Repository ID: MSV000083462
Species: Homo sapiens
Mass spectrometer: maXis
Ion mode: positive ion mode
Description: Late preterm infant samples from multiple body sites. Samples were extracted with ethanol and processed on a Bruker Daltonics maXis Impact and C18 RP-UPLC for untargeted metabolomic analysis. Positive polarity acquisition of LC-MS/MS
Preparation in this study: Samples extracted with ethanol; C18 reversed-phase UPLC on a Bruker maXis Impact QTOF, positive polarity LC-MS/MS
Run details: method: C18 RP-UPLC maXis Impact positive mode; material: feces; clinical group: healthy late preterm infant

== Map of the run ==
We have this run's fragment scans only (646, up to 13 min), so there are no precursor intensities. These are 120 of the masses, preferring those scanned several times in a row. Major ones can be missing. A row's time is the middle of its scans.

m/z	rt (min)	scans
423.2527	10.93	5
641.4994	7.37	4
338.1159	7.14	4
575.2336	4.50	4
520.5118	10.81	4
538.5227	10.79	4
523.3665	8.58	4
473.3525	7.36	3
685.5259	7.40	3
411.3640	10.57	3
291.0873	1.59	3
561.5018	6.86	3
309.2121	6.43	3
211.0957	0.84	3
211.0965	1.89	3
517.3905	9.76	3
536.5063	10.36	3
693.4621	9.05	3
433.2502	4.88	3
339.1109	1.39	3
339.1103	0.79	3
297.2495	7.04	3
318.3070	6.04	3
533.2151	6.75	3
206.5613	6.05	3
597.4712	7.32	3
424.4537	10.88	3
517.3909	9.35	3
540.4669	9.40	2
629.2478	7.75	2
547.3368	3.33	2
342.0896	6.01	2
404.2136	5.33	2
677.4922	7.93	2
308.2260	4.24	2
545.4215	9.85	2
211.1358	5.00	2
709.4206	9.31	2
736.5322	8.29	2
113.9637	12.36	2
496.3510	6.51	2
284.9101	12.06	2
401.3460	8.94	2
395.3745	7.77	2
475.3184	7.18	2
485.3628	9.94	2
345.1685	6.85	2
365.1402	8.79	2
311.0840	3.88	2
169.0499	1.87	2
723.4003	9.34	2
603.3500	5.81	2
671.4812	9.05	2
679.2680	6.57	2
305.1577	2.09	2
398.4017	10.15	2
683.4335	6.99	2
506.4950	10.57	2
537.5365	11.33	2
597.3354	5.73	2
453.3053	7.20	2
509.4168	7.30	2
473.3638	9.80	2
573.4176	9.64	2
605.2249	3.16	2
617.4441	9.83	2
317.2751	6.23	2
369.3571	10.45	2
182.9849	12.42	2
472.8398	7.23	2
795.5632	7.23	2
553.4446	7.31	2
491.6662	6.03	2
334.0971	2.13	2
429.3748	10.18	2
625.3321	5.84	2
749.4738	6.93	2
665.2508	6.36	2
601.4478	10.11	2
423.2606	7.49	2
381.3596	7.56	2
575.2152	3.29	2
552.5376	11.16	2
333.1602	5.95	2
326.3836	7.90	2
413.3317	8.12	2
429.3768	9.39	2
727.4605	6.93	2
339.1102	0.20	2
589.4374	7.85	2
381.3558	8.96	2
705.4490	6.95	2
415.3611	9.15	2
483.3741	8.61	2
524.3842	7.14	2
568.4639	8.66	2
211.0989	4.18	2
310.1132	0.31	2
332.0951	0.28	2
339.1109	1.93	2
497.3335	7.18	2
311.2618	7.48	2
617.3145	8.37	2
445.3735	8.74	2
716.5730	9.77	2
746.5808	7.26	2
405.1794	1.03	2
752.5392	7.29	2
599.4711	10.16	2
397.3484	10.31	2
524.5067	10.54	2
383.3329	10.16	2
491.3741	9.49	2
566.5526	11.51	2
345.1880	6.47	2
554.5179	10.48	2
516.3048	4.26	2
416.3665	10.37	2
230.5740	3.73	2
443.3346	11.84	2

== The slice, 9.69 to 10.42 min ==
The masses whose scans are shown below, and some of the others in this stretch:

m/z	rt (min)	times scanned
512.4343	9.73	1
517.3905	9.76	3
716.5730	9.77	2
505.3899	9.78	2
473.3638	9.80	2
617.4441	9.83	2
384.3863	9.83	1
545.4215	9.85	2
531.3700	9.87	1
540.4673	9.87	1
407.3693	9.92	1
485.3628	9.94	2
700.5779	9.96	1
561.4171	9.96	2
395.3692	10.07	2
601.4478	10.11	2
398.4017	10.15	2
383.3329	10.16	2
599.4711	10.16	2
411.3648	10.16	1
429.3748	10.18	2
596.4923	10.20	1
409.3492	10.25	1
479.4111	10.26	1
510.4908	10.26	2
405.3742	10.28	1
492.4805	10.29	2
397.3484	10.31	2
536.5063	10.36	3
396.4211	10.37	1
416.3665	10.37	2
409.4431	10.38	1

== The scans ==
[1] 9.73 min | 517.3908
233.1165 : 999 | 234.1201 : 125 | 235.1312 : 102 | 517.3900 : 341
C30H54NaO5+; most likely C30H54O5 as [M+Na]+. No structure assigned. This ion alone may not settle the call.

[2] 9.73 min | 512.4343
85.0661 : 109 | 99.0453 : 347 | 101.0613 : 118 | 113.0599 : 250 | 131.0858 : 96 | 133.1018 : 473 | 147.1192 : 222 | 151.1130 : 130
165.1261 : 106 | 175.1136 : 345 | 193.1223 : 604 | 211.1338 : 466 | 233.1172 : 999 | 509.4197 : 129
Appears at about the same time as scan 1, and together they fit one molecule, C30H54O5, as [M+Na]+ there and [M+NH4]+ here. That would make the ion C30H58NO5+.
Peaks:
  85.0661: C5H9O+
  99.0453: C5H7O2+
  101.0613: C5H9O2+
  113.0599: C6H9O2+
  131.0858: C10H11+
  133.1018: C10H13+
  151.1130: C10H15O+
  165.1261: C11H17O+
  175.1136: C12H15O+
  193.1223: C12H17O2+
  211.1338: C12H19O3+
  233.1172: C14H17O3+

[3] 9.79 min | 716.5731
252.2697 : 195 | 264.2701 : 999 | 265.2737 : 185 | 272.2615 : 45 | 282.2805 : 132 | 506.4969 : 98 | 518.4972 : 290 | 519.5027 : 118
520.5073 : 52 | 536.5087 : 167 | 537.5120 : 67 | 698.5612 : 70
C40H78NO9+; most likely C40H77NO9 as [M+H]+. No structure assigned. Class: Sphingolipids.
Peaks:
  252.2697: C17H34N+
  264.2701: C18H34N+
  272.2615: C16H34NO2+
  282.2805: C18H36NO+
  506.4969: C33H64NO2+
  518.4972: C34H64NO2+
  536.5087: C34H66NO3+
  698.5612: C40H76NO8+ loss of H2O

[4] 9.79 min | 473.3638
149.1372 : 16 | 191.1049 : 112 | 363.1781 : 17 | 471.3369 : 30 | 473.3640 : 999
Best ion formula, uncertain: C30H49O4+. A better scan would help confirm this.

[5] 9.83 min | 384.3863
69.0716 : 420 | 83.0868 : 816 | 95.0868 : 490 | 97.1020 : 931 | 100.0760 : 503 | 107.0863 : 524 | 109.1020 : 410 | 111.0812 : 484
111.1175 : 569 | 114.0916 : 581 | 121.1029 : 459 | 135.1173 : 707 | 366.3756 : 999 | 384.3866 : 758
The ion is C24H50NO2+. Class: Fatty Acyls.
Peaks:
  69.0716: C5H9+
  83.0868: C6H11+
  95.0868: C7H11+
  97.1020: C7H13+
  100.0760: C5H10NO+
  107.0863: C8H11+
  109.1020: C8H13+
  111.0812: C7H11O+
  111.1175: C8H15+
  114.0916: C6H12NO+
  121.1029: C9H13+
  135.1173: C10H15+
  366.3756: C24H48NO+ loss of H2O
  384.3866: C24H50NO2+ (precursor)

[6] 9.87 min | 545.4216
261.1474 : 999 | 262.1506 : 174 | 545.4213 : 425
C32H58NaO5+; most likely C32H58O5 as [M+Na]+. No structure assigned.
Chance of each structure for C32H58O5 [M+Na]+:
  0.04 CCCCCCCCCCCCCCCCCC(=O)OC1CCC(C)C23OC(C)C(CC(O)C12C)C3O (in silico)
  0.03 CCCCCCCCCCCCCCCCCC(=O)OC1CCC(O)C2CC(=O)OC(C)CCCCC12 (in silico)
  0.03 CCCCCCCCCCCCCCCCCOC1OC2OC3(C)CCC4C(C)CCC(C1C)C24OO3 (in silico)
  0.90 not listed

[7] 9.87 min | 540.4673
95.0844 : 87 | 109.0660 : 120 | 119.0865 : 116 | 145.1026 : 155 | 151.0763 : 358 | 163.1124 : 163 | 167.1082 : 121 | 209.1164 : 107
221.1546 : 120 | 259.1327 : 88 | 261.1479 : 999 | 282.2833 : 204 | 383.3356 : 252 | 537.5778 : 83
Appears at about the same time as scan 6, and the two masses fit one molecule, C32H58O5, as [M+Na]+ there and [M+NH4]+ here. So this ion is probably C32H62NO5+.
Peaks:
  95.0844: C7H11+
  109.0660: C7H9O+
  119.0865: C9H11+
  145.1026: C11H13+
  151.0763: C9H11O2+
  163.1124: C11H15O+
  167.1082: C10H15O2+
  209.1164: C12H17O3+
  221.1546: C14H21O2+
  261.1479: C16H21O3+
  282.2833: C18H36NO+

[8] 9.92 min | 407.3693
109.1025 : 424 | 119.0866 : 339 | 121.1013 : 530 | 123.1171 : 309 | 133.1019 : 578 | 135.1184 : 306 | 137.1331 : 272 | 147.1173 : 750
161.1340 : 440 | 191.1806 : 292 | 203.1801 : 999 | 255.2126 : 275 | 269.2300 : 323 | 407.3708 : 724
Formula candidates: C30H47+ 0.73. Under C30H47+: assigned product ions: 269.2300 C20H29+, 255.2126 C19H27+, 203.1801 C15H23+, 191.1806 C14H23+, 161.1340 C12H17+, 147.1173 C11H15+, 137.1331 C10H17+, 135.1184 C10H15+, 133.1019 C10H13+, 123.1171 C9H15+, 121.1013 C9H13+, 119.0866 C9H11+, 109.1025 C8H13+. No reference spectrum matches.

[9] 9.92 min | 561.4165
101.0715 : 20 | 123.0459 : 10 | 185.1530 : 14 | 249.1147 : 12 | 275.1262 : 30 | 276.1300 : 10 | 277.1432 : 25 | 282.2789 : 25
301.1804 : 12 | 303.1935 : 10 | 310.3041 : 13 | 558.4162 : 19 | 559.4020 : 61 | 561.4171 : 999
Low-mass fragments fit 101.0715 C4H9N2O+. No confident formula. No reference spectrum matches.

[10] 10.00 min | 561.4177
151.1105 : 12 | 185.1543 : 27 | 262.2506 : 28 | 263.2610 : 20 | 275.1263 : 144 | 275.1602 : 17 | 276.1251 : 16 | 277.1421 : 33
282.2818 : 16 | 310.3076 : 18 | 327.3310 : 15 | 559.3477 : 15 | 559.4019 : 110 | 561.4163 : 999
No confident formula. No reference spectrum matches.

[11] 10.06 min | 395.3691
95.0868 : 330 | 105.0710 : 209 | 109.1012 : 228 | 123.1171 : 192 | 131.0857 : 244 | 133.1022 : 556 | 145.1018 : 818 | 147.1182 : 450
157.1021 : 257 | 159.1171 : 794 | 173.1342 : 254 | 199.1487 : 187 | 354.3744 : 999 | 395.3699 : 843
Best ion formula, uncertain: C29H47+. Class: Steroids and steroid derivatives.
Peaks:
  95.0868: C7H11+
  105.0710: C8H9+
  109.1012: C8H13+
  123.1171: C9H15+
  131.0857: C10H11+
  133.1022: C10H13+
  145.1018: C11H13+
  147.1182: C11H15+
  157.1021: C12H13+
  159.1171: C12H15+
  173.1342: C13H17+
  199.1487: C15H19+
  395.3699: C29H47+ (precursor)
Chance of each structure:
  0.19 Ikshusterol, CCC(CCC(C)C1CCC2C3C(O)C=C4CC(O)CCC4(C)C3CCC12C)C(C)C as [M+H-2H2O]+
  0.04 Stigmast-4-ene-3,6-diol, CCC(CCC(C)C1CCC2C3CC(O)C4=CC(O)CCC4(C)C3CCC12C)C(C)C as [M+H-2H2O]+
  0.04 CCC(CCC(C)C1CCC2C3C=CC4=CC=CCC4(C)C3CCC12C)C(C)C as [M+H]+
  0.73 not listed

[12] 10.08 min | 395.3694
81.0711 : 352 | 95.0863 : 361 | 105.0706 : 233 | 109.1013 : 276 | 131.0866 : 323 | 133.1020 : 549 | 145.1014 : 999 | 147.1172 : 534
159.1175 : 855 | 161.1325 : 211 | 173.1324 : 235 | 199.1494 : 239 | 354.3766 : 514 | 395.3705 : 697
C29H47+; most likely C29H50O2 as [M+H-2H2O]+. No structure assigned. Class: Steroids and steroid derivatives.
Peaks:
  81.0711: C6H9+
  95.0863: C7H11+
  105.0706: C8H9+
  109.1013: C8H13+
  131.0866: C10H11+
  133.1020: C10H13+
  145.1014: C11H13+
  147.1172: C11H15+
  159.1175: C12H15+
  161.1325: C12H17+
  173.1324: C13H17+
  199.1494: C15H19+
  395.3705: C29H47+ (precursor)

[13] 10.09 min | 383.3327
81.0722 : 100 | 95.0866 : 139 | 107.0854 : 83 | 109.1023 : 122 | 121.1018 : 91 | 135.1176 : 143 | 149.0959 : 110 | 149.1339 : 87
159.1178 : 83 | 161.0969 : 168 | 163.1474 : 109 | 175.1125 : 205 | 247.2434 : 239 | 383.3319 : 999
[M+H]+ of C27H42O; best candidate, uncertain: CC(C)CCCC(C)C1CCC2C3=CC=C4CC(=O)CCC4(C)C3CCC21C. Class: Steroids and steroid derivatives.
Peaks:
  95.0866: C7H11+
  107.0854: C8H11+
  109.1023: C8H13+
  121.1018: C9H13+
  135.1176: C10H15+
  149.0959: C10H13O+
  149.1339: C11H17+
  159.1178: C12H15+
  161.0969: C11H13O+
  163.1474: C12H19+
  175.1125: C12H15O+
  247.2434: C18H31+
  383.3319: C27H43O+ (precursor)
Chance of each structure for C27H42O [M+H]+:
  0.64 CC(C)CCCC(C)C1CCC2C3=CC=C4CC(=O)CCC4(C)C3CCC21C
  0.10 3,5-cholestadien-7-one, CC(C)CCCC(C)C1CCC2C3C(=O)C=C4C=CCCC4(C)C3CCC12C
  0.26 not listed

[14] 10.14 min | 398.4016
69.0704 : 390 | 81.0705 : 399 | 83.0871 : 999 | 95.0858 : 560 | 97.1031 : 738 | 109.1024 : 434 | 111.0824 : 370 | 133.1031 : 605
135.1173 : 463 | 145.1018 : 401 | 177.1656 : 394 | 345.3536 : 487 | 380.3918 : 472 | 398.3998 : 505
The ion is C25H52NO2+. A better scan would help confirm this.
Peaks:
  69.0704: C5H9+
  81.0705: C6H9+
  83.0871: C6H11+
  95.0858: C7H11+
  97.1031: C7H13+
  109.1024: C8H13+
  111.0824: C7H11O+
  133.1031: C10H13+
  135.1173: C10H15+
  177.1656: C13H21+
  345.3536: C25H45+ loss of 2 H2O + NH3
  380.3918: C25H50NO+ loss of H2O
  398.3998: C25H52NO2+ (precursor)

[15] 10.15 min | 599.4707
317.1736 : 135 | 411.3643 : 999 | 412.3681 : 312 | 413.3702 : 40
C38H63O5+; most likely C38H62O5 as [M+H]+. No structure assigned.
Peaks:
  317.1736: C19H25O4+
  411.3643: C29H47O+
Chance of each structure for C38H62O5 [M+H]+:
  0.15 CCC(CCC(C)C1CCC2C3C(=O)C=C4CC(OC(=O)CCCCCCCC(=O)O)CCC4(C)C3CCC12C)C(C)C (in silico)
  0.85 not listed

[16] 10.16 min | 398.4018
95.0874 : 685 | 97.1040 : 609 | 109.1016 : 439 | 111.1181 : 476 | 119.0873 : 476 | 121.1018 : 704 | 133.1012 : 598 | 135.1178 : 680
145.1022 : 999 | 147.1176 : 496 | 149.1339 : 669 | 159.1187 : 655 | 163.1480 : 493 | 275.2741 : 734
The ion is C25H52NO2+. A better scan would help confirm this.
Peaks:
  95.0874: C7H11+
  109.1016: C8H13+
  111.1181: C8H15+
  119.0873: C9H11+
  121.1018: C9H13+
  133.1012: C10H13+
  135.1178: C10H15+
  147.1176: C11H15+
  149.1339: C11H17+
  163.1480: C12H19+

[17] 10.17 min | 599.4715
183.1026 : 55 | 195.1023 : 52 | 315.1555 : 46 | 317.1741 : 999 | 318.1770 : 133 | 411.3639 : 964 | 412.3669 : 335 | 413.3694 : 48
C38H63O5+; most likely C38H62O5 as [M+H]+. No structure assigned.
Peaks:
  183.1026: C10H15O3+
  195.1023: C11H15O3+
  317.1741: C19H25O4+
  411.3639: C29H47O+
Chance of each structure for C38H62O5 [M+H]+:
  0.15 CCC(CCC(C)C1CCC2C3C(=O)C=C4CC(OC(=O)CCCCCCCC(=O)O)CCC4(C)C3CCC12C)C(C)C (in silico)
  0.85 not listed

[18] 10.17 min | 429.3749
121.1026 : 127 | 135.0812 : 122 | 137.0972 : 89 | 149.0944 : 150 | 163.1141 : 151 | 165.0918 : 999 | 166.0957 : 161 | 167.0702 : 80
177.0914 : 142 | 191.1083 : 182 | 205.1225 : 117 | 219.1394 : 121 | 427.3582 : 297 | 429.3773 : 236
C29H49O2+; most likely C29H48O2 as [M+H]+. No structure assigned. Class: Prenol lipids. A better scan would help confirm this.
Peaks:
  121.1026: C9H13+
  135.0812: C9H11O+
  137.0972: C9H13O+
  163.1141: C11H15O+
  165.0918: C10H13O2+
  177.0914: C11H13O2+
  191.1083: C12H15O2+
  205.1225: C13H17O2+
  219.1394: C14H19O2+
  429.3773: C29H49O2+ (precursor)
Chance of each structure for C29H48O2 [M+H]+:
  0.17 Cc1c(C)c2c(c(C)c1O)CCC(C)(C=CCC(C)CCCC(C)CCCC(C)C)O2
  0.05 Cc1c(C)c2c(c(C)c1O)CCC(C)(CCCC(C)CCCC(C)CCC1CC1C)O2
  0.04 C=C(C)C(CCC(C)CCCC(C)C)CCC1(C)CCc2c(C)c(O)c(C)c(C)c2O1
  0.03 CCCCCCCCCCCCCC=CCC1(C)CCc2c(C)c(O)c(C)c(C)c2O1
  0.71 not listed

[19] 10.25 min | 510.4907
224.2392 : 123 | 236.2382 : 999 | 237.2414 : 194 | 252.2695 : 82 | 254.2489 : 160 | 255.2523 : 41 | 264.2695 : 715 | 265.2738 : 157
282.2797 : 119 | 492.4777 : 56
Fragments are those of a ceramide. Mass fits Cer 32:1;O2, C32H63NO3, as [M+H]+.
Peaks:
  224.2392: C15H30N+
  236.2382: C16H30N+
  252.2695: C17H34N+
  254.2489: C16H32NO+
  264.2695: C18H34N+
  282.2797: C18H36NO+
  492.4777: C32H62NO2+ loss of H2O

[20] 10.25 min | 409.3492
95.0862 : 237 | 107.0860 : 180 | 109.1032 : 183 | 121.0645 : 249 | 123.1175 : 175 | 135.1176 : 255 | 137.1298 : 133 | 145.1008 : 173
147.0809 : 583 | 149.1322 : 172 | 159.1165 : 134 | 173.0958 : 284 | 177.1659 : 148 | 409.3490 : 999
Formula candidates: C29H45O+ 0.56. Under C29H45O+: assigned ions: 177.1659 C13H21+, 173.0958 C12H13O+, 159.1165 C12H15+, 149.1322 C11H17+, 147.0809 C10H11O+, 145.1008 C11H13+, 135.1176 C10H15+, 123.1175 C9H15+, 121.0645 C8H9O+, 109.1032 C8H13+, 107.0860 C8H11+, 95.0862 C7H11+. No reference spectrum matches.

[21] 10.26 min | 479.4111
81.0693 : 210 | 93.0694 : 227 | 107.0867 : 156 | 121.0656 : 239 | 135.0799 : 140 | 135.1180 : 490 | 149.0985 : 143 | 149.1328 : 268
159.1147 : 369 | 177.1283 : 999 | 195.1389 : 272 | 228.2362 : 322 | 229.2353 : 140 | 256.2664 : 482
Best ion formula, uncertain: C30H55O4+.
Peaks:
  81.0693: C6H9+
  93.0694: C7H9+
  107.0867: C8H11+
  121.0656: C8H9O+
  135.0799: C9H11O+
  135.1180: C10H15+
  149.1328: C11H17+
  177.1283: C12H17O+
  195.1389: C12H19O2+
Chance of each structure for C30H54O4 [M+H]+:
  0.08 25(R)-Hydroxyprotopanaxadiol, CC(C)(O)CCCC(C)(O)C1CCC2(C)C1C(O)CC1C3(C)CCC(O)C(C)(C)C3CCC12C
  0.03 CCCCCCCCCCCCCCCC(=O)OCCC1(C)CC(=O)C(O)C2CC(C)(C)CC21 (in silico)
  0.89 not listed

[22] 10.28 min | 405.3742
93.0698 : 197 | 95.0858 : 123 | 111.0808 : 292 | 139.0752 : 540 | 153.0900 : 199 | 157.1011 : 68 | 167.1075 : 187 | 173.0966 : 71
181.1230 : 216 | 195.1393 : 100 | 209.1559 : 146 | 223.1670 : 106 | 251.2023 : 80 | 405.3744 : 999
Best ion formula, uncertain: C27H49O2+. A better scan would help confirm this.
Peaks:
  93.0698: C7H9+
  95.0858: C7H11+
  111.0808: C7H11O+
  139.0752: C8H11O2+
  153.0900: C9H13O2+
  157.1011: C12H13+
  167.1075: C10H15O2+
  181.1230: C11H17O2+
  195.1393: C12H19O2+
  209.1559: C13H21O2+
  251.2023: C16H27O2+
  405.3744: C27H49O2+ (precursor)

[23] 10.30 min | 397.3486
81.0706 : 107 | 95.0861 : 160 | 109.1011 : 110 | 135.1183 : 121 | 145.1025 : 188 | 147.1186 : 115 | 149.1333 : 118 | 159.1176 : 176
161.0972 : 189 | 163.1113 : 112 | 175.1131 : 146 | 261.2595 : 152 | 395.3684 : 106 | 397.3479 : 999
Best ion formula, uncertain: C28H45O+.
Peaks:
  81.0706: C6H9+
  95.0861: C7H11+
  109.1011: C8H13+
  135.1183: C10H15+
  145.1025: C11H13+
  147.1186: C11H15+
  149.1333: C11H17+
  159.1176: C12H15+
  161.0972: C11H13O+
  163.1113: C11H15O+
  175.1131: C12H15O+
  261.2595: C19H33+
  397.3479: C28H45O+ (precursor)

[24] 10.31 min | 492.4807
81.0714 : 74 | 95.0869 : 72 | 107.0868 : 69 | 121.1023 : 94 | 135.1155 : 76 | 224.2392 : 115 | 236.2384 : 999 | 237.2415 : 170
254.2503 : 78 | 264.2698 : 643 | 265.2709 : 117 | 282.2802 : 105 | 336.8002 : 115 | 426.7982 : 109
Comes out with scan 19, and the two masses fit one molecule, C32H63NO3, as [M+H]+ there and [M+H-H2O]+ here. [M+H-H2O]+ of Cer 32:1;O2, C32H63NO3 (rule-based lipid annotation). Only the total of carbons and double bonds is known.
Peaks:
  81.0714: C6H9+
  95.0869: C7H11+
  107.0868: C8H11+
  121.1023: C9H13+
  135.1155: C10H15+
  224.2392: C15H30N+
  236.2384: C16H30N+
  254.2503: C16H32NO+
  264.2698: C18H34N+
  282.2802: C18H36NO+

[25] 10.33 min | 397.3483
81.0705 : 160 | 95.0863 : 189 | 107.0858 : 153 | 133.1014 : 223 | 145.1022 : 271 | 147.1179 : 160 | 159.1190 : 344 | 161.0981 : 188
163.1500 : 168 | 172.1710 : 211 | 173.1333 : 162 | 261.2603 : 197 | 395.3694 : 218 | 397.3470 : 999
C28H45O+; most likely C28H44O as [M+H]+. No structure assigned. Class: Steroids and steroid derivatives. A better scan would help confirm this.
Peaks:
  81.0705: C6H9+
  95.0863: C7H11+
  107.0858: C8H11+
  133.1014: C10H13+
  145.1022: C11H13+
  147.1179: C11H15+
  159.1190: C12H15+
  161.0981: C11H13O+
  163.1500: C12H19+
  173.1333: C13H17+
  261.2603: C19H33+
  397.3470: C28H45O+ (precursor)
Chance of each structure for C28H44O [M+H]+:
  0.34 ergosta-5,7,24(28)-trien-3beta-ol, C=C(CCC(C)C1CCC2C3=CC=C4CC(O)CCC4(C)C3CCC21C)C(C)C
  0.66 not listed

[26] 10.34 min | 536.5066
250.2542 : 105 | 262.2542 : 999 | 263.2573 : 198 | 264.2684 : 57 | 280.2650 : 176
Tentatively the lipid Cer 34:2;O2 (C34H65NO3, [M+H]+).
Peaks:
  250.2542: C17H32N+
  262.2542: C18H32N+
  264.2684: C18H34N+
  280.2650: C18H34NO+

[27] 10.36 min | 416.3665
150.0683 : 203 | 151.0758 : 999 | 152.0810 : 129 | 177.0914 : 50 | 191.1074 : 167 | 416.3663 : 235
Formula candidates: C26H46N3O+ 0.09. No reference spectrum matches.

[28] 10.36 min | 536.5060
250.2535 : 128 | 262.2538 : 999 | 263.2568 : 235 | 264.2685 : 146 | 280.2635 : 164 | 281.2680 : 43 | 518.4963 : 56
Tentatively the lipid Cer 34:2;O2 (C34H65NO3, [M+H]+).
Peaks:
  250.2535: C17H32N+
  262.2538: C18H32N+
  264.2685: C18H34N+
  280.2635: C18H34NO+
  518.4963: C34H64NO2+ loss of H2O

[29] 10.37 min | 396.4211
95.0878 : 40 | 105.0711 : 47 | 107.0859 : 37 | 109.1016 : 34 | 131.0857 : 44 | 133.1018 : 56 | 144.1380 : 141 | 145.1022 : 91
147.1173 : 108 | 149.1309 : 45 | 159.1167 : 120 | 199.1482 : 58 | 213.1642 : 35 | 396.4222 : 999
Best ion formula, uncertain: C26H54NO+. A better scan would help confirm this.

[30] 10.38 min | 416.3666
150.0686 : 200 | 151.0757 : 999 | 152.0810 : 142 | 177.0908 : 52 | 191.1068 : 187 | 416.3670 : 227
Formula candidates: C26H46N3O+ 0.09. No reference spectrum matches.

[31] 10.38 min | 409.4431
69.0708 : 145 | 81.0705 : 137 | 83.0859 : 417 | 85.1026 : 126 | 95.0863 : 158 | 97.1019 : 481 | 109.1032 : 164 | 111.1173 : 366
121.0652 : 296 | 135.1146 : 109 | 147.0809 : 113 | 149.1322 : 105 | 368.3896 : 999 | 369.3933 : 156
Low-mass fragments fit 111.1173 C8H15+, 109.1032 C8H13+, 97.1019 C7H13+, 85.1026 C6H13+, 83.0859 C6H11+, 69.0708 C5H9+. No confident formula. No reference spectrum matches.

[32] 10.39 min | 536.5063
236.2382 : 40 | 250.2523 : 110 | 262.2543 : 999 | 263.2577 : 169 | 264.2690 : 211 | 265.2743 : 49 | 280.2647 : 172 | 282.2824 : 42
C34H66NO3+; most likely C34H65NO3 as [M+H]+. No structure assigned. Class: Sphingolipids.
Peaks:
  236.2382: C16H30N+
  250.2523: C17H32N+
  262.2543: C18H32N+
  264.2690: C18H34N+
  280.2647: C18H34NO+
  282.2824: C18H36NO+

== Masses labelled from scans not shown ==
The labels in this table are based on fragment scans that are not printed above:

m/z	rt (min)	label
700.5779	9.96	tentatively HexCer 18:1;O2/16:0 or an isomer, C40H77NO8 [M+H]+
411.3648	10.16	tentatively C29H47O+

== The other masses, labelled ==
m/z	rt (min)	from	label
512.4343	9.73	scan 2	probably C30H54O5 [M+NH4]+
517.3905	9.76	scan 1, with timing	probably [M+Na]+ of the molecule that gives 512.4343 (C30H54O5)
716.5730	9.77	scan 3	probably C40H77NO9 [M+H]+
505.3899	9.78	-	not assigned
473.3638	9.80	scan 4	tentatively C30H49O4+
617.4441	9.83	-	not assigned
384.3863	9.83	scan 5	C24H50NO2+
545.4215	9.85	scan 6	probably C32H58O5 [M+Na]+
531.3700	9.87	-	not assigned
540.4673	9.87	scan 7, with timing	probably [M+NH4]+ of the molecule that gives 545.4215 (C32H58O5)
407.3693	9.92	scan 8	not assigned
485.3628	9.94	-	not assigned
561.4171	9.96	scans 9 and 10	not assigned
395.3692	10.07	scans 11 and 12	probably C29H50O2 [M+H-2H2O]+
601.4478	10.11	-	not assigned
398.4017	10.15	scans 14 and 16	probably C25H52NO2+
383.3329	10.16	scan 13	tentatively CC(C)CCCC(C)C1CCC2C3=CC=C4CC(=O)CCC4(C)C3CCC21C, C27H42O [M+H]+
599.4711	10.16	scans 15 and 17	probably C38H62O5 [M+H]+
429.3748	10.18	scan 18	probably C29H48O2 [M+H]+
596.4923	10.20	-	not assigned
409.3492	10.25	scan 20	not assigned
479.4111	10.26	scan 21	tentatively C30H55O4+
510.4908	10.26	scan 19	Cer 32:1;O2, C32H63NO3 [M+H]+
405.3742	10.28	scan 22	tentatively C27H49O2+
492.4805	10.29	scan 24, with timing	probably [M+H-H2O]+ of the molecule that gives 510.4908 (Cer 32:1;O2)
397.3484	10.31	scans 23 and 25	probably C28H44O [M+H]+
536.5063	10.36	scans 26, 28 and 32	tentatively Cer 34:2;O2, C34H65NO3 [M+H]+
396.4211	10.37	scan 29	tentatively C26H54NO+
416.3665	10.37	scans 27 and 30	not assigned
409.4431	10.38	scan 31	not assigned

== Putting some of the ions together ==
- At 9.73 min, 2 masses probably come from one molecule, C30H54O5: 512.4343 [M+NH4]+ and 517.3905 [M+Na]+.
- At 9.85 min, 2 masses probably come from one molecule, C32H58O5: 545.4215 [M+Na]+ and 540.4673 [M+NH4]+.
- At 10.26 min, 2 masses probably come from one molecule, Cer 32:1;O2 (C32H63NO3): 510.4908 [M+H]+ and 492.4805 [M+H-H2O]+.